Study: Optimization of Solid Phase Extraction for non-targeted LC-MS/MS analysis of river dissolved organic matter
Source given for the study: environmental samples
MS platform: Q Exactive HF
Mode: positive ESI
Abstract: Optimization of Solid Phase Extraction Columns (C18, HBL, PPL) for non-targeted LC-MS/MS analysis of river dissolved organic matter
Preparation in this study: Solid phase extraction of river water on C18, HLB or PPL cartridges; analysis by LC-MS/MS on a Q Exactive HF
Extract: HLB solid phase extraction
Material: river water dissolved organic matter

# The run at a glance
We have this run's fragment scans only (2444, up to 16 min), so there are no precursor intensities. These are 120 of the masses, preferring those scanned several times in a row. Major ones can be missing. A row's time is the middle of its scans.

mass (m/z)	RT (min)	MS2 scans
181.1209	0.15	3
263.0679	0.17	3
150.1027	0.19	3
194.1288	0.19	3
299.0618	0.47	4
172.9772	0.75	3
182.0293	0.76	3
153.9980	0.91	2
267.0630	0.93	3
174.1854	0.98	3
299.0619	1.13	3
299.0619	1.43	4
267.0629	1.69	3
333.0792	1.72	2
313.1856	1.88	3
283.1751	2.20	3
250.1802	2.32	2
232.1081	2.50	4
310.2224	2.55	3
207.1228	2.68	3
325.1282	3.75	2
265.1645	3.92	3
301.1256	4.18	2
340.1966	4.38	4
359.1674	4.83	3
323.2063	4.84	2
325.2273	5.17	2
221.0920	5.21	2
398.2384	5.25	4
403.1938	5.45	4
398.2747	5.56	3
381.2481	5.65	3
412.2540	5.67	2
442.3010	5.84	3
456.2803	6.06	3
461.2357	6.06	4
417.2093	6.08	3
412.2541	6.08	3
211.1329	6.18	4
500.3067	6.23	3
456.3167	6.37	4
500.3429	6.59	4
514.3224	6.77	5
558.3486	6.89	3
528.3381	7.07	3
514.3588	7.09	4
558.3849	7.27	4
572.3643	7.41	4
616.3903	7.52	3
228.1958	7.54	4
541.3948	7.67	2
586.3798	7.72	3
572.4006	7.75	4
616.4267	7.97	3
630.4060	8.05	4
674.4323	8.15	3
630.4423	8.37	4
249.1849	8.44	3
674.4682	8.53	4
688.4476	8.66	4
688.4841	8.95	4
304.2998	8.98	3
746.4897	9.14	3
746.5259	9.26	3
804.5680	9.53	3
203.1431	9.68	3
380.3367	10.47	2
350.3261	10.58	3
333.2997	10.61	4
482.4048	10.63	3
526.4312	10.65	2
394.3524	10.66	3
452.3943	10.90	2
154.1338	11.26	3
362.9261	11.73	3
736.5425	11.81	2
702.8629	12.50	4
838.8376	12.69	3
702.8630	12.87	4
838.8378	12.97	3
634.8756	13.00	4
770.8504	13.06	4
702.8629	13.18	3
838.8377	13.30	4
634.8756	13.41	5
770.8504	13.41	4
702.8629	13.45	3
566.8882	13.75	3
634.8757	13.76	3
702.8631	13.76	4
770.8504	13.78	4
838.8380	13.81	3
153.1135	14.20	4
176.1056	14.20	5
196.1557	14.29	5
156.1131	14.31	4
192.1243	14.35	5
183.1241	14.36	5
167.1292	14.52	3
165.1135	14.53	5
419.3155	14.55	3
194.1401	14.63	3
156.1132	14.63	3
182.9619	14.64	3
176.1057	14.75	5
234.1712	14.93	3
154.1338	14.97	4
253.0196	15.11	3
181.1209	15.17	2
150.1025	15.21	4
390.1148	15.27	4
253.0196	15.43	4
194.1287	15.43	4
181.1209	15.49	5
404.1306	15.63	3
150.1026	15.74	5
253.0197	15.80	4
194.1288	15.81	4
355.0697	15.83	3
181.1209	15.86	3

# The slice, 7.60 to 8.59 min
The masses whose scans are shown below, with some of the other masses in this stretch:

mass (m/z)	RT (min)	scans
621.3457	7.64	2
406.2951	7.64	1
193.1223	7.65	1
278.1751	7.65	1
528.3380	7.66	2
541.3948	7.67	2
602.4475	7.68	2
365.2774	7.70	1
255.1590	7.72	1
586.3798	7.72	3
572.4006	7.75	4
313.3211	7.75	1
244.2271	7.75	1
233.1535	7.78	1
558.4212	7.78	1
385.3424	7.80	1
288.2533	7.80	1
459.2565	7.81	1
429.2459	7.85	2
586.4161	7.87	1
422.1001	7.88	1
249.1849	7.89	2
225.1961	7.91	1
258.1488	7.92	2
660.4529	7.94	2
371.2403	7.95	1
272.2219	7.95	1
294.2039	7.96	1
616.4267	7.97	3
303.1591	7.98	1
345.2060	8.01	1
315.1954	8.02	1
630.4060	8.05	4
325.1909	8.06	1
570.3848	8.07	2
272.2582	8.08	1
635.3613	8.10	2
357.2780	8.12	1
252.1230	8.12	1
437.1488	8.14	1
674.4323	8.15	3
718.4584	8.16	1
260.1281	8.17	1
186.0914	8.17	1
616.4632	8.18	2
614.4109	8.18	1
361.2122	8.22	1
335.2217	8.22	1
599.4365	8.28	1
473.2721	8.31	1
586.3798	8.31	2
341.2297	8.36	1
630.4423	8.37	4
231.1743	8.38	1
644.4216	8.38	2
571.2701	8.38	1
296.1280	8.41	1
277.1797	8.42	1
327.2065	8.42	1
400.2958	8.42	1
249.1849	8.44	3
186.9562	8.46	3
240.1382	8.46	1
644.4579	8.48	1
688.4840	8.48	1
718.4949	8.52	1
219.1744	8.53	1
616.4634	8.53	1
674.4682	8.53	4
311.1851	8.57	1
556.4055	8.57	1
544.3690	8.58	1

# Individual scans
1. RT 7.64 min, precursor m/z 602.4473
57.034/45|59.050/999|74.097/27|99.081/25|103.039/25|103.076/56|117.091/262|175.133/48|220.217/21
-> Ion C29H64NO11+, likely [M+NH4]+ of C29H60O11; structure open. Estimated probability 0.93. Likely class: Organooxygen compounds.
Possible structures for C29H60O11 [M+NH4]+ (probability): 0.13 CC(O)COC(C)COC(C)COC(C)COC(C)COC(C)COC(C)COC(C)COC(C)COCCO (in silico); 0.09 CC(CO)OCC(C)OCC(C)OCC(C)OCC(C)OCC(C)OCC(C)OCC(C)OCC(C)OCCO (in silico); 0.04 CCOCC(O)COC(C)COC(C)COC(C)COC(C)COC(C)COC(C)COC(C)COC(C)CO; 0.74 none of these
Annotated peaks: 175.133: C9H19O3+; 117.091: C6H13O2+; 103.076: C5H11O2+; 59.050: C3H7O+; 57.034: C3H5O+

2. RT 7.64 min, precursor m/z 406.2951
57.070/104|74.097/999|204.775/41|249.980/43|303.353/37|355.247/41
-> Tentative composition C24H40NO4+. Estimated probability 0.74.
Annotated peaks: 74.097: C4H12N+; 57.070: C4H9+

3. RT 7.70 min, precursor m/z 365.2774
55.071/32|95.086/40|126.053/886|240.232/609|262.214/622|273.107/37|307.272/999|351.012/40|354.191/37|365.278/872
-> Lauramidopropyl betaine, CCCCCCCCCCCC(=O)NCCC[N+](C)(C)CC(=O)[O-] or a close isomer (C19H38N2O3, [M+Na]+). Estimated probability 0.94.
Annotated peaks: 365.278: C19H38N2NaO3+ (precursor); 307.272: C17H36N2NaO+; 262.214: C15H29NNaO+; 240.232: C15H30NO+; 126.053: C4H9NNaO2+

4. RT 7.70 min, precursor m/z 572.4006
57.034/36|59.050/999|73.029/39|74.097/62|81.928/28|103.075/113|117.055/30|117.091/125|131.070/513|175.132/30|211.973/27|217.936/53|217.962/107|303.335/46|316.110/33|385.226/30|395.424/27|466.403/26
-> Ion C27H58NO11+, likely [M+NH4]+ of C27H54O11; structure open. Estimated probability 0.95.
Possible structures for C27H54O11 [M+NH4]+ (probability): 0.10 CC(O)COC(C)COC(C)COC(C)COC(C)COC(C)COC(C)COC(C)COC(C)C(=O)O (in silico); 0.08 CC(O)COC(C)COC(C)COC(C)C(=O)OC(C)COC(C)COC(C)COC(C)COC(C)CO; 0.07 CC(O)COC(C)COC(C)COC(C)COC(C)COC(C)COC(C)COC(C)COCCC(=O)O; 0.75 none of these
Annotated peaks: 131.070: C6H11O3+; 117.091: C6H13O2+; 103.075: C5H11O2+; 59.050: C3H7O+

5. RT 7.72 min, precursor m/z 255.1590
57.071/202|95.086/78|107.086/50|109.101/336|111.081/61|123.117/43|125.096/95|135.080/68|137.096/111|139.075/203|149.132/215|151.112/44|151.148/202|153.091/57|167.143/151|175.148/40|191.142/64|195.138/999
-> Ion C14H23O4+, likely [M+H]+ of C14H22O4; structure open. Estimated probability 0.91.
Annotated peaks: 195.138: C12H19O2+; 175.148: C13H19+; 167.143: C11H19O+; 153.091: C9H13O2+; 151.148: C11H19+; 151.112: C10H15O+; 149.132: C11H17+; 139.075: C8H11O2+; 137.096: C9H13O+; 135.080: C9H11O+; 125.096: C8H13O+; 123.117: C9H15+; 111.081: C7H11O+; 109.101: C8H13+; 107.086: C8H11+; 95.086: C7H11+; 57.071: C4H9+

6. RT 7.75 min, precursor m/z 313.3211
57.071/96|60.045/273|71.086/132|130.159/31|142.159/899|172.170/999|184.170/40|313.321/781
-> Ion C19H41N2O+, likely [M+H]+ of C19H40N2O; structure open. Estimated probability 0.98. Likely class: Carboxylic acids and derivatives.
Possible structures for C19H40N2O [M+H]+ (probability): 0.10 CCCCCCCCNCCC(=O)NCCCCCCCC (in silico); 0.90 none of these
Annotated peaks: 313.321: C19H41N2O+ (precursor); 172.170: C10H22NO+; 142.159: C9H20N+; 71.086: C5H11+; 60.045: C2H6NO+; 57.071: C4H9+

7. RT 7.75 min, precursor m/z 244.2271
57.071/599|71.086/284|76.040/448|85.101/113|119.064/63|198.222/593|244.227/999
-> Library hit: CCCCCCCCCCCCNCC(=O)O; C14H29NO2; [M+H]+. The spectrum does not place double bonds or branches.
Annotated peaks: 244.227: C14H30NO2+ (precursor); 198.222: C13H28N+; 85.101: C6H13+; 76.040: C2H6NO2+; 71.086: C5H11+; 57.071: C4H9+

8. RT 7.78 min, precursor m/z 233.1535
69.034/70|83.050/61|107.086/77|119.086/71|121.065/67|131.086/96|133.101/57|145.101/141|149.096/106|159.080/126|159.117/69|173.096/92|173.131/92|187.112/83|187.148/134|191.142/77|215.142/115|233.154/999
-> The ion is C15H21O2+. Estimated probability 1.00.
Annotated peaks: 233.154: C15H21O2+ (precursor); 215.142: C15H19O+; 191.142: C13H19O+; 187.148: C14H19+; 187.112: C13H15O+; 173.096: C12H13O+; 159.117: C12H15+; 159.080: C11H11O+; 149.096: C10H13O+; 145.101: C11H13+; 133.101: C10H13+; 131.086: C10H11+; 121.065: C8H9O+; 119.086: C9H11+; 107.086: C8H11+; 83.050: C5H7O+; 69.034: C4H5O+

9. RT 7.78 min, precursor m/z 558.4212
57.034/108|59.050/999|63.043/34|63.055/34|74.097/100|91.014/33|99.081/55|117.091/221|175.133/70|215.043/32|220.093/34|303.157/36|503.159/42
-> [M+NH4]+ of C27H56O10: PPG (9), CC(O)COC(C)COC(C)COC(C)COC(C)COC(C)COC(C)COC(C)COC(C)CO. Estimated probability 0.95. Likely class: Organooxygen compounds.
Possible structures for C27H56O10 [M+NH4]+ (probability): 0.95 PPG (9), CC(O)COC(C)COC(C)COC(C)COC(C)COC(C)COC(C)COC(C)COC(C)CO; 0.05 none of these
Annotated peaks: 175.133: C9H19O3+; 117.091: C6H13O2+; 99.081: C6H11O+; 59.050: C3H7O+; 57.034: C3H5O+

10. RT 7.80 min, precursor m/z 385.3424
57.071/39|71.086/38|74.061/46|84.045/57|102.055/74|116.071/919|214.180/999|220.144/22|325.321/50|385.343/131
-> Ion C22H45N2O3+, likely [M+H]+ of C22H44N2O3; structure open. Estimated probability 0.99. Likely class: Organonitrogen compounds.
Annotated peaks: 385.343: C22H45N2O3+ (precursor); 325.321: C20H41N2O+; 214.180: C12H24NO2+; 116.071: C5H10NO2+; 102.055: C4H8NO2+; 84.045: C4H6NO+; 74.061: C3H8NO+

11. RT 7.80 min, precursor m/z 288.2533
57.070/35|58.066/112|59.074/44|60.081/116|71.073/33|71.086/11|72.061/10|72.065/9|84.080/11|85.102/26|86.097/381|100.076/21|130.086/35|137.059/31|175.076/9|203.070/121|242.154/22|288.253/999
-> The ion is C16H34NO3+. Estimated probability 1.00.
Annotated peaks: 288.253: C16H34NO3+ (precursor); 130.086: C6H12NO2+; 100.076: C5H10NO+; 86.097: C5H12N+; 85.102: C6H13+; 60.081: C3H10N+; 58.066: C3H8N+; 57.070: C4H9+

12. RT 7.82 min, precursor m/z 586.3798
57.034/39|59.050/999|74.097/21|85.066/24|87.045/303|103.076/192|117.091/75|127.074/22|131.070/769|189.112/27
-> Ion C27H56NO12+, likely [M+NH4]+ of C27H52O12; structure open. Estimated probability 0.95.
Annotated peaks: 131.070: C6H11O3+; 117.091: C6H13O2+; 103.076: C5H11O2+; 87.045: C4H7O2+; 59.050: C3H7O+

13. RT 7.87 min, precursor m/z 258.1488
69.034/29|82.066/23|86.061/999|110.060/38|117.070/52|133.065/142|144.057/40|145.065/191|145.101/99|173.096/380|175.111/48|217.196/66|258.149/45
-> The ion is C16H20NO2+. Estimated probability 0.99.
Annotated peaks: 258.149: C16H20NO2+ (precursor); 175.111: C12H15O+; 173.096: C12H13O+; 145.101: C11H13+; 145.065: C10H9O+; 133.065: C9H9O+; 117.070: C9H9+; 86.061: C4H8NO+

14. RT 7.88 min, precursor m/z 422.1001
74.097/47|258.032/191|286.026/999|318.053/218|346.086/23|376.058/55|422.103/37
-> [M+H]+ of C20H20ClNO7: O-Des[2-aminoethyl]-O-carboxymethyl dehydroamlodipine, CCOC(=O)c1c(COCC(=O)O)nc(C)c(C(=O)OC)c1-c1ccccc1Cl. Estimated probability 0.95. Likely class: Benzene and substituted derivatives.
Possible structures for C20H20ClNO7 [M+H]+ (probability): 0.95 O-Des[2-aminoethyl]-O-carboxymethyl dehydroamlodipine, CCOC(=O)c1c(COCC(=O)O)nc(C)c(C(=O)OC)c1-c1ccccc1Cl; 0.05 none of these
Annotated peaks: 422.103: C20H21ClNO7+ (precursor); 376.058: C18H15ClNO6+; 318.053: C16H13ClNO4+; 286.026: C15H9ClNO3+; 258.032: C14H9ClNO2+; 74.097: C4H12N+

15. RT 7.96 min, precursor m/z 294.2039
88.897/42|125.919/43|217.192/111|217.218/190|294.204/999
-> The ion is C15H29NNaO3+. This ion alone may not settle the call.

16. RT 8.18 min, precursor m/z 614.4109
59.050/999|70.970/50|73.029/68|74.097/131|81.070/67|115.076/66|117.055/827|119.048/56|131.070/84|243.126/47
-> Ion C29H60NO12+, likely [M+NH4]+ of C29H56O12; structure open. Estimated probability 0.83.
Annotated peaks: 131.070: C6H11O3+; 117.055: C5H9O3+; 115.076: C6H11O2+; 81.070: C6H9+; 73.029: C3H5O2+; 59.050: C3H7O+

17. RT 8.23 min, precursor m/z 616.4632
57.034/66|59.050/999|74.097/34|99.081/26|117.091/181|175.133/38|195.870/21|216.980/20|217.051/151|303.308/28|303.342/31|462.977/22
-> Likely PPG (10), CC(O)COC(C)COC(C)COC(C)COC(C)COC(C)COC(C)COC(C)COC(C)COC(C)CO (C30H62O11, [M+NH4]+). Estimated probability 0.79. Likely class: Organooxygen compounds.
Possible structures for C30H62O11 [M+NH4]+ (probability): 0.79 PPG (10), CC(O)COC(C)COC(C)COC(C)COC(C)COC(C)COC(C)COC(C)COC(C)COC(C)CO; 0.06 CC(O)COC(C)COC(C)COC(C)COC(C)COCC(C)OCC(C)OCC(C)OCC(C)OCC(C)O; 0.15 none of these
Annotated peaks: 117.091: C6H13O2+; 59.050: C3H7O+; 57.034: C3H5O+

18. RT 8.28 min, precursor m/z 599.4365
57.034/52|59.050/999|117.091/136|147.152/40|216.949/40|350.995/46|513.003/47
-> [M+H]+ of C30H62O11; probably PPG (10), CC(O)COC(C)COC(C)COC(C)COC(C)COC(C)COC(C)COC(C)COC(C)COC(C)CO or a near isomer. Estimated probability 0.83. Likely class: Organooxygen compounds.
Possible structures for C30H62O11 [M+H]+ (probability): 0.45 PPG (10), CC(O)COC(C)COC(C)COC(C)COC(C)COC(C)COC(C)COC(C)COC(C)COC(C)CO; 0.11 CC(O)COC(C)COC(C)COC(C)COC(C)COCC(C)OCC(C)OCC(C)OCC(C)OCC(C)O; 0.44 none of these
Annotated peaks: 117.091: C6H13O2+; 59.050: C3H7O+; 57.034: C3H5O+

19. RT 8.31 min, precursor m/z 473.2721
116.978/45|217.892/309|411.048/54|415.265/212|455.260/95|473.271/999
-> Tentative composition C22H42NaO9+. This ion alone may not settle the call.

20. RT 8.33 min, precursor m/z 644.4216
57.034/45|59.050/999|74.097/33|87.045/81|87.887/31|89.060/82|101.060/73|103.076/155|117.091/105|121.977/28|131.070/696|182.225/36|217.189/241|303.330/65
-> Ion C30H62NO13+, likely [M+NH4]+ of C30H58O13; structure open. Estimated probability 0.87.
Annotated peaks: 131.070: C6H11O3+; 117.091: C6H13O2+; 103.076: C5H11O2+; 101.060: C5H9O2+; 89.060: C4H9O2+; 87.045: C4H7O2+; 59.050: C3H7O+; 57.034: C3H5O+

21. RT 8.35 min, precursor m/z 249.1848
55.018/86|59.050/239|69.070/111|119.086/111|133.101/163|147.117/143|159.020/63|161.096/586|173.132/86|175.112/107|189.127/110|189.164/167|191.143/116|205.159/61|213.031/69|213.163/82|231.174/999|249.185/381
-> Ion C16H25O2+, likely [M+H]+ of C16H24O2; structure open. Estimated probability 0.77.
Annotated peaks: 249.185: C16H25O2+ (precursor); 231.174: C16H23O+; 205.159: C14H21O+; 191.143: C13H19O+; 189.164: C14H21+; 189.127: C13H17O+; 175.112: C12H15O+; 173.132: C13H17+; 161.096: C11H13O+; 147.117: C11H15+; 133.101: C10H13+; 119.086: C9H11+; 69.070: C5H9+; 59.050: C3H7O+; 55.018: C3H3O+

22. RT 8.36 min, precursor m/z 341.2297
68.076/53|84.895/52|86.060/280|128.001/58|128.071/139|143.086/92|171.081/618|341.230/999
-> Small ions: 143.086 C11H11+, 128.071 C6H10NO2+, 86.060 C4H8NO+. No confident formula. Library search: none.

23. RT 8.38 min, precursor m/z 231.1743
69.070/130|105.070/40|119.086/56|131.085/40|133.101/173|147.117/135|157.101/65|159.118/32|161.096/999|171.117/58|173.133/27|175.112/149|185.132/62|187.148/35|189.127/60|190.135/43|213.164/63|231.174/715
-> Comes out with scan 21, and the two masses fit one molecule, C16H24O2, as [M+H]+ there and [M+H-H2O]+ here. That would make the ion C16H23O+.
Annotated peaks: 231.174: C16H23O+ (precursor); 213.164: C16H21+; 189.127: C13H17O+; 185.132: C14H17+; 175.112: C12H15O+; 171.117: C13H15+; 161.096: C11H13O+; 157.101: C12H13+; 147.117: C11H15+; 133.101: C10H13+; 119.086: C9H11+; 105.070: C8H9+; 69.070: C5H9+

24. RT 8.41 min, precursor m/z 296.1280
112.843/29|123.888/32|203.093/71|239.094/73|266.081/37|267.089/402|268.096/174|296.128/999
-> Ion C18H18NO3+, likely [M+H]+ of C18H17NO3; structure open. Estimated probability 0.72.
Annotated peaks: 296.128: C18H18NO3+ (precursor); 268.096: C16H14NO3+; 267.089: C16H13NO3+•; 266.081: C16H12NO3+; 239.094: C15H13NO2+•

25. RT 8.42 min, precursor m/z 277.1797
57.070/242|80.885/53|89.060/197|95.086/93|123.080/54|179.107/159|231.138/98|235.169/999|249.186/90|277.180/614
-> Ion C17H25O3+, likely [M+H]+ of C17H24O3; structure open. Estimated probability 0.79.
Possible structures for C17H24O3 [M+H]+ (probability): 0.21 (2,6-ditert-butyl-4-formylphenyl) acetate, CC(=O)Oc1c(C(C)(C)C)cc(C=O)cc1C(C)(C)C; 0.05 (2,4-ditert-butyl-6-formylphenyl) acetate, CC(=O)Oc1c(C=O)cc(C(C)(C)C)cc1C(C)(C)C; 0.03 (3,6-ditert-butyl-2-formylphenyl) acetate, CC(=O)Oc1c(C(C)(C)C)ccc(C(C)(C)C)c1C=O; 0.03 CC(=O)OC=C1C=C(C(C)(C)C)C(=O)C(C(C)(C)C)=C1; 0.68 none of these
Annotated peaks: 277.180: C17H25O3+ (precursor); 235.169: C15H23O2+; 231.138: C15H19O2+; 179.107: C11H15O2+; 123.080: C8H11O+; 95.086: C7H11+; 57.070: C4H9+

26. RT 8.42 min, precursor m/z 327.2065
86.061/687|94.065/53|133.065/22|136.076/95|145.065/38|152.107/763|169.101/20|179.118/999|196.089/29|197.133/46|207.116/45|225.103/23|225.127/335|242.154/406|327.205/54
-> The ion is C20H27N2O2+. Estimated probability 0.95.
Annotated peaks: 327.205: C20H27N2O2+ (precursor); 242.154: C16H20NO+; 225.127: C16H17O+; 207.116: C16H15+; 197.133: C15H17+; 179.118: C10H15N2O+; 152.107: C9H14NO+; 136.076: C8H10NO+; 94.065: C6H8N+; 86.061: C4H8NO+

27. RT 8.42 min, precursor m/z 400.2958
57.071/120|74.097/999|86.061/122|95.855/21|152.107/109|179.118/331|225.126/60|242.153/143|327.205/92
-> Small ions: 152.107 C9H14NO+, 86.061 C4H8NO+. No confident formula. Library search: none.

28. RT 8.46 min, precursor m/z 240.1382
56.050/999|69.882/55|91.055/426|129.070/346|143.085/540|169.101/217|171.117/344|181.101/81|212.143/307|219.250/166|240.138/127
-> The ion is C16H18NO+. Estimated probability 0.99.
Annotated peaks: 240.138: C16H18NO+ (precursor); 212.143: C15H18N+; 181.101: C14H13+; 171.117: C13H15+; 169.101: C13H13+; 143.085: C11H11+; 129.070: C10H9+; 91.055: C7H7+; 56.050: C3H6N+

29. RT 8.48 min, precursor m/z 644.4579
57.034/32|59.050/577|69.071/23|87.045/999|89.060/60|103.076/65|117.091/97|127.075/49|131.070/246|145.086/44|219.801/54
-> Tentative composition C31H66NO12+. Estimated probability 0.66.
Annotated peaks: 145.086: C7H13O3+; 131.070: C6H11O3+; 127.075: C7H11O2+; 117.091: C6H13O2+; 103.076: C5H11O2+; 89.060: C4H9O2+; 87.045: C4H7O2+; 59.050: C3H7O+

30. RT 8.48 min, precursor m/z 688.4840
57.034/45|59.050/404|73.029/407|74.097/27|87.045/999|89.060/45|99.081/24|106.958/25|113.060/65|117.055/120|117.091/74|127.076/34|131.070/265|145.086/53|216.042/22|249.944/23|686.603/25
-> Ion C33H70NO13+, likely [M+NH4]+ of C33H66O13; structure open. Estimated probability 0.86.
Possible structures for C33H66O13 [M+NH4]+ (probability): 0.16 CC(O)COC(C)COC(C)COC(C)COC(C)COC(C)COC(C)COC(C)COC(C)COC(C)COCCC(=O)O; 0.13 CCCCCCCCOCCOCCOCCOCCOCCOCCOCCOCCOCCOCCOCCC(=O)OCC; 0.07 CCCCCCOCCOCCOCCOCCOCCOCCOCCOCCOCCOCCOCCC(=O)OC(C)(C)C; 0.05 CCCCCCCCCCOCCOCCOCCOCCOCCOCCOCCOCCOCCOCCOCCC(=O)O; 0.59 none of these
Annotated peaks: 145.086: C7H13O3+; 131.070: C6H11O3+; 117.091: C6H13O2+; 117.055: C5H9O3+; 113.060: C6H9O2+; 89.060: C4H9O2+; 87.045: C4H7O2+; 73.029: C3H5O2+; 59.050: C3H7O+; 57.034: C3H5O+

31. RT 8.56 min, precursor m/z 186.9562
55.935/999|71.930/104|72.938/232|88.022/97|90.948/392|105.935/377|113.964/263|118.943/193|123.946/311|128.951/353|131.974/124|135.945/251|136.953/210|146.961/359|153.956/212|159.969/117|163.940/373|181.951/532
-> Likely inorganic or metal-containing ion. Estimated probability 0.80.

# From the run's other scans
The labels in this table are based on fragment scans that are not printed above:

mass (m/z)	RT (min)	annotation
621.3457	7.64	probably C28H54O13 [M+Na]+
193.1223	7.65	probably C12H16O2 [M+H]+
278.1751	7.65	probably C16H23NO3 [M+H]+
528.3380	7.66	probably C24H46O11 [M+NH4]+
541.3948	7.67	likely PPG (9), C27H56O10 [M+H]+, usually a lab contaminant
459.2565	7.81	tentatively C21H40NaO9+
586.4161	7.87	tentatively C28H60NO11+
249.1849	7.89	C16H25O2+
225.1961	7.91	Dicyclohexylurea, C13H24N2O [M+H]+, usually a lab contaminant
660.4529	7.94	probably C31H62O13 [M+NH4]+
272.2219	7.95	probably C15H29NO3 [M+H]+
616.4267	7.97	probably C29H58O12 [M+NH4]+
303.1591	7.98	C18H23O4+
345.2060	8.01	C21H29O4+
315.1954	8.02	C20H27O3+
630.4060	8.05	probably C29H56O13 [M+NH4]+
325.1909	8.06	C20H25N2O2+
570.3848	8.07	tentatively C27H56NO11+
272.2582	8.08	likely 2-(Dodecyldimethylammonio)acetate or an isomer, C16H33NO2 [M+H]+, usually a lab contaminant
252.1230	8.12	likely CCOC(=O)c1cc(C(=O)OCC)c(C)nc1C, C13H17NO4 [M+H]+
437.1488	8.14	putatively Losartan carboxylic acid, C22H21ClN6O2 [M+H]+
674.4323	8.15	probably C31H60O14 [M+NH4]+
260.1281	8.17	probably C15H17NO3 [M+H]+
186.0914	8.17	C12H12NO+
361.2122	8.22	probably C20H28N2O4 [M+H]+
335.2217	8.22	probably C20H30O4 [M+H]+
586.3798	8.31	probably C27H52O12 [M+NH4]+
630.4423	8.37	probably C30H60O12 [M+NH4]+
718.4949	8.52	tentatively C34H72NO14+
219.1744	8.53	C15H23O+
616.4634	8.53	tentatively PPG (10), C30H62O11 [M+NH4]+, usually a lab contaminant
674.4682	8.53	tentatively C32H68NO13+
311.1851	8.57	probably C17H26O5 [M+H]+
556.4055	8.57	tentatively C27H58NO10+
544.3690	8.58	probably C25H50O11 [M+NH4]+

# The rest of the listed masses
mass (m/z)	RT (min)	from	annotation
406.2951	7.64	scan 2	tentatively C24H40NO4+
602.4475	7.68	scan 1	probably C29H60O11 [M+NH4]+
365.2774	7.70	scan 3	Lauramidopropyl betaine or an isomer, C19H38N2O3 [M+Na]+, usually a lab contaminant
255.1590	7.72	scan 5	probably C14H22O4 [M+H]+
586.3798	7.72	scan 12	probably C27H52O12 [M+NH4]+
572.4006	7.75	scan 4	probably C27H54O11 [M+NH4]+
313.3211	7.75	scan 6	probably C19H40N2O [M+H]+
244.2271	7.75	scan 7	putatively CCCCCCCCCCCCNCC(=O)O or an isomer, C14H29NO2 [M+H]+, usually a lab contaminant
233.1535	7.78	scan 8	C15H21O2+
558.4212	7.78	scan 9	PPG (9), C27H56O10 [M+NH4]+, usually a lab contaminant
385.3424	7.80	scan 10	probably C22H44N2O3 [M+H]+
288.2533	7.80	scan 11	C16H34NO3+
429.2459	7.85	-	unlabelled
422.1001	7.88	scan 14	O-Des[2-aminoethyl]-O-carboxymethyl dehydroamlodipine, C20H20ClNO7 [M+H]+
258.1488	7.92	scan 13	C16H20NO2+
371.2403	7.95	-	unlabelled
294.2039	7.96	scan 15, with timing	probably [M+Na]+ of the molecule that gives 272.2219 (C15H29NO3)
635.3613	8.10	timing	probably [M+Na]+ of the molecule that gives 630.4060 (C29H56O13)
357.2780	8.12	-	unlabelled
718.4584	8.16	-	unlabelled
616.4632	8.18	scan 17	likely PPG (10), C30H62O11 [M+NH4]+, usually a lab contaminant
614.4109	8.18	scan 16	probably C29H56O12 [M+NH4]+
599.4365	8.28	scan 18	likely PPG (10) or an isomer, C30H62O11 [M+H]+, usually a lab contaminant
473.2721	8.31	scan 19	tentatively C22H42NaO9+
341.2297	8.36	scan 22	unlabelled
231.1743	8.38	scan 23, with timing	probably [M+H-H2O]+ of the molecule that gives 249.1849 (C16H24O2)
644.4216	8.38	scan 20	probably C30H58O13 [M+NH4]+
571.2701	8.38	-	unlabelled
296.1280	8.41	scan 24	probably C18H17NO3 [M+H]+
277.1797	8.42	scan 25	probably C17H24O3 [M+H]+
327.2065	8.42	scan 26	C20H27N2O2+
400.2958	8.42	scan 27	unlabelled
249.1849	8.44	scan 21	probably C16H24O2 [M+H]+
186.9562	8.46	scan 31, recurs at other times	probably an inorganic or metal-containing ion (perhaps background, or a peak's tail)
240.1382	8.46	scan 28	C16H18NO+
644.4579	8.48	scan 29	tentatively C31H66NO12+
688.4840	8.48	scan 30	probably C33H66O13 [M+NH4]+

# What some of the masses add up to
- At 7.95 min, 2 masses probably come from one molecule, C15H29NO3: 272.2219 [M+H]+ and 294.2039 [M+Na]+.
- At 8.05 min, 2 masses probably come from one molecule, C29H56O13: 630.4060 [M+NH4]+ and 635.3613 [M+Na]+.
- At 8.44 min, 2 masses probably come from one molecule, C16H24O2: 249.1849 [M+H]+ and 231.1743 [M+H-H2O]+.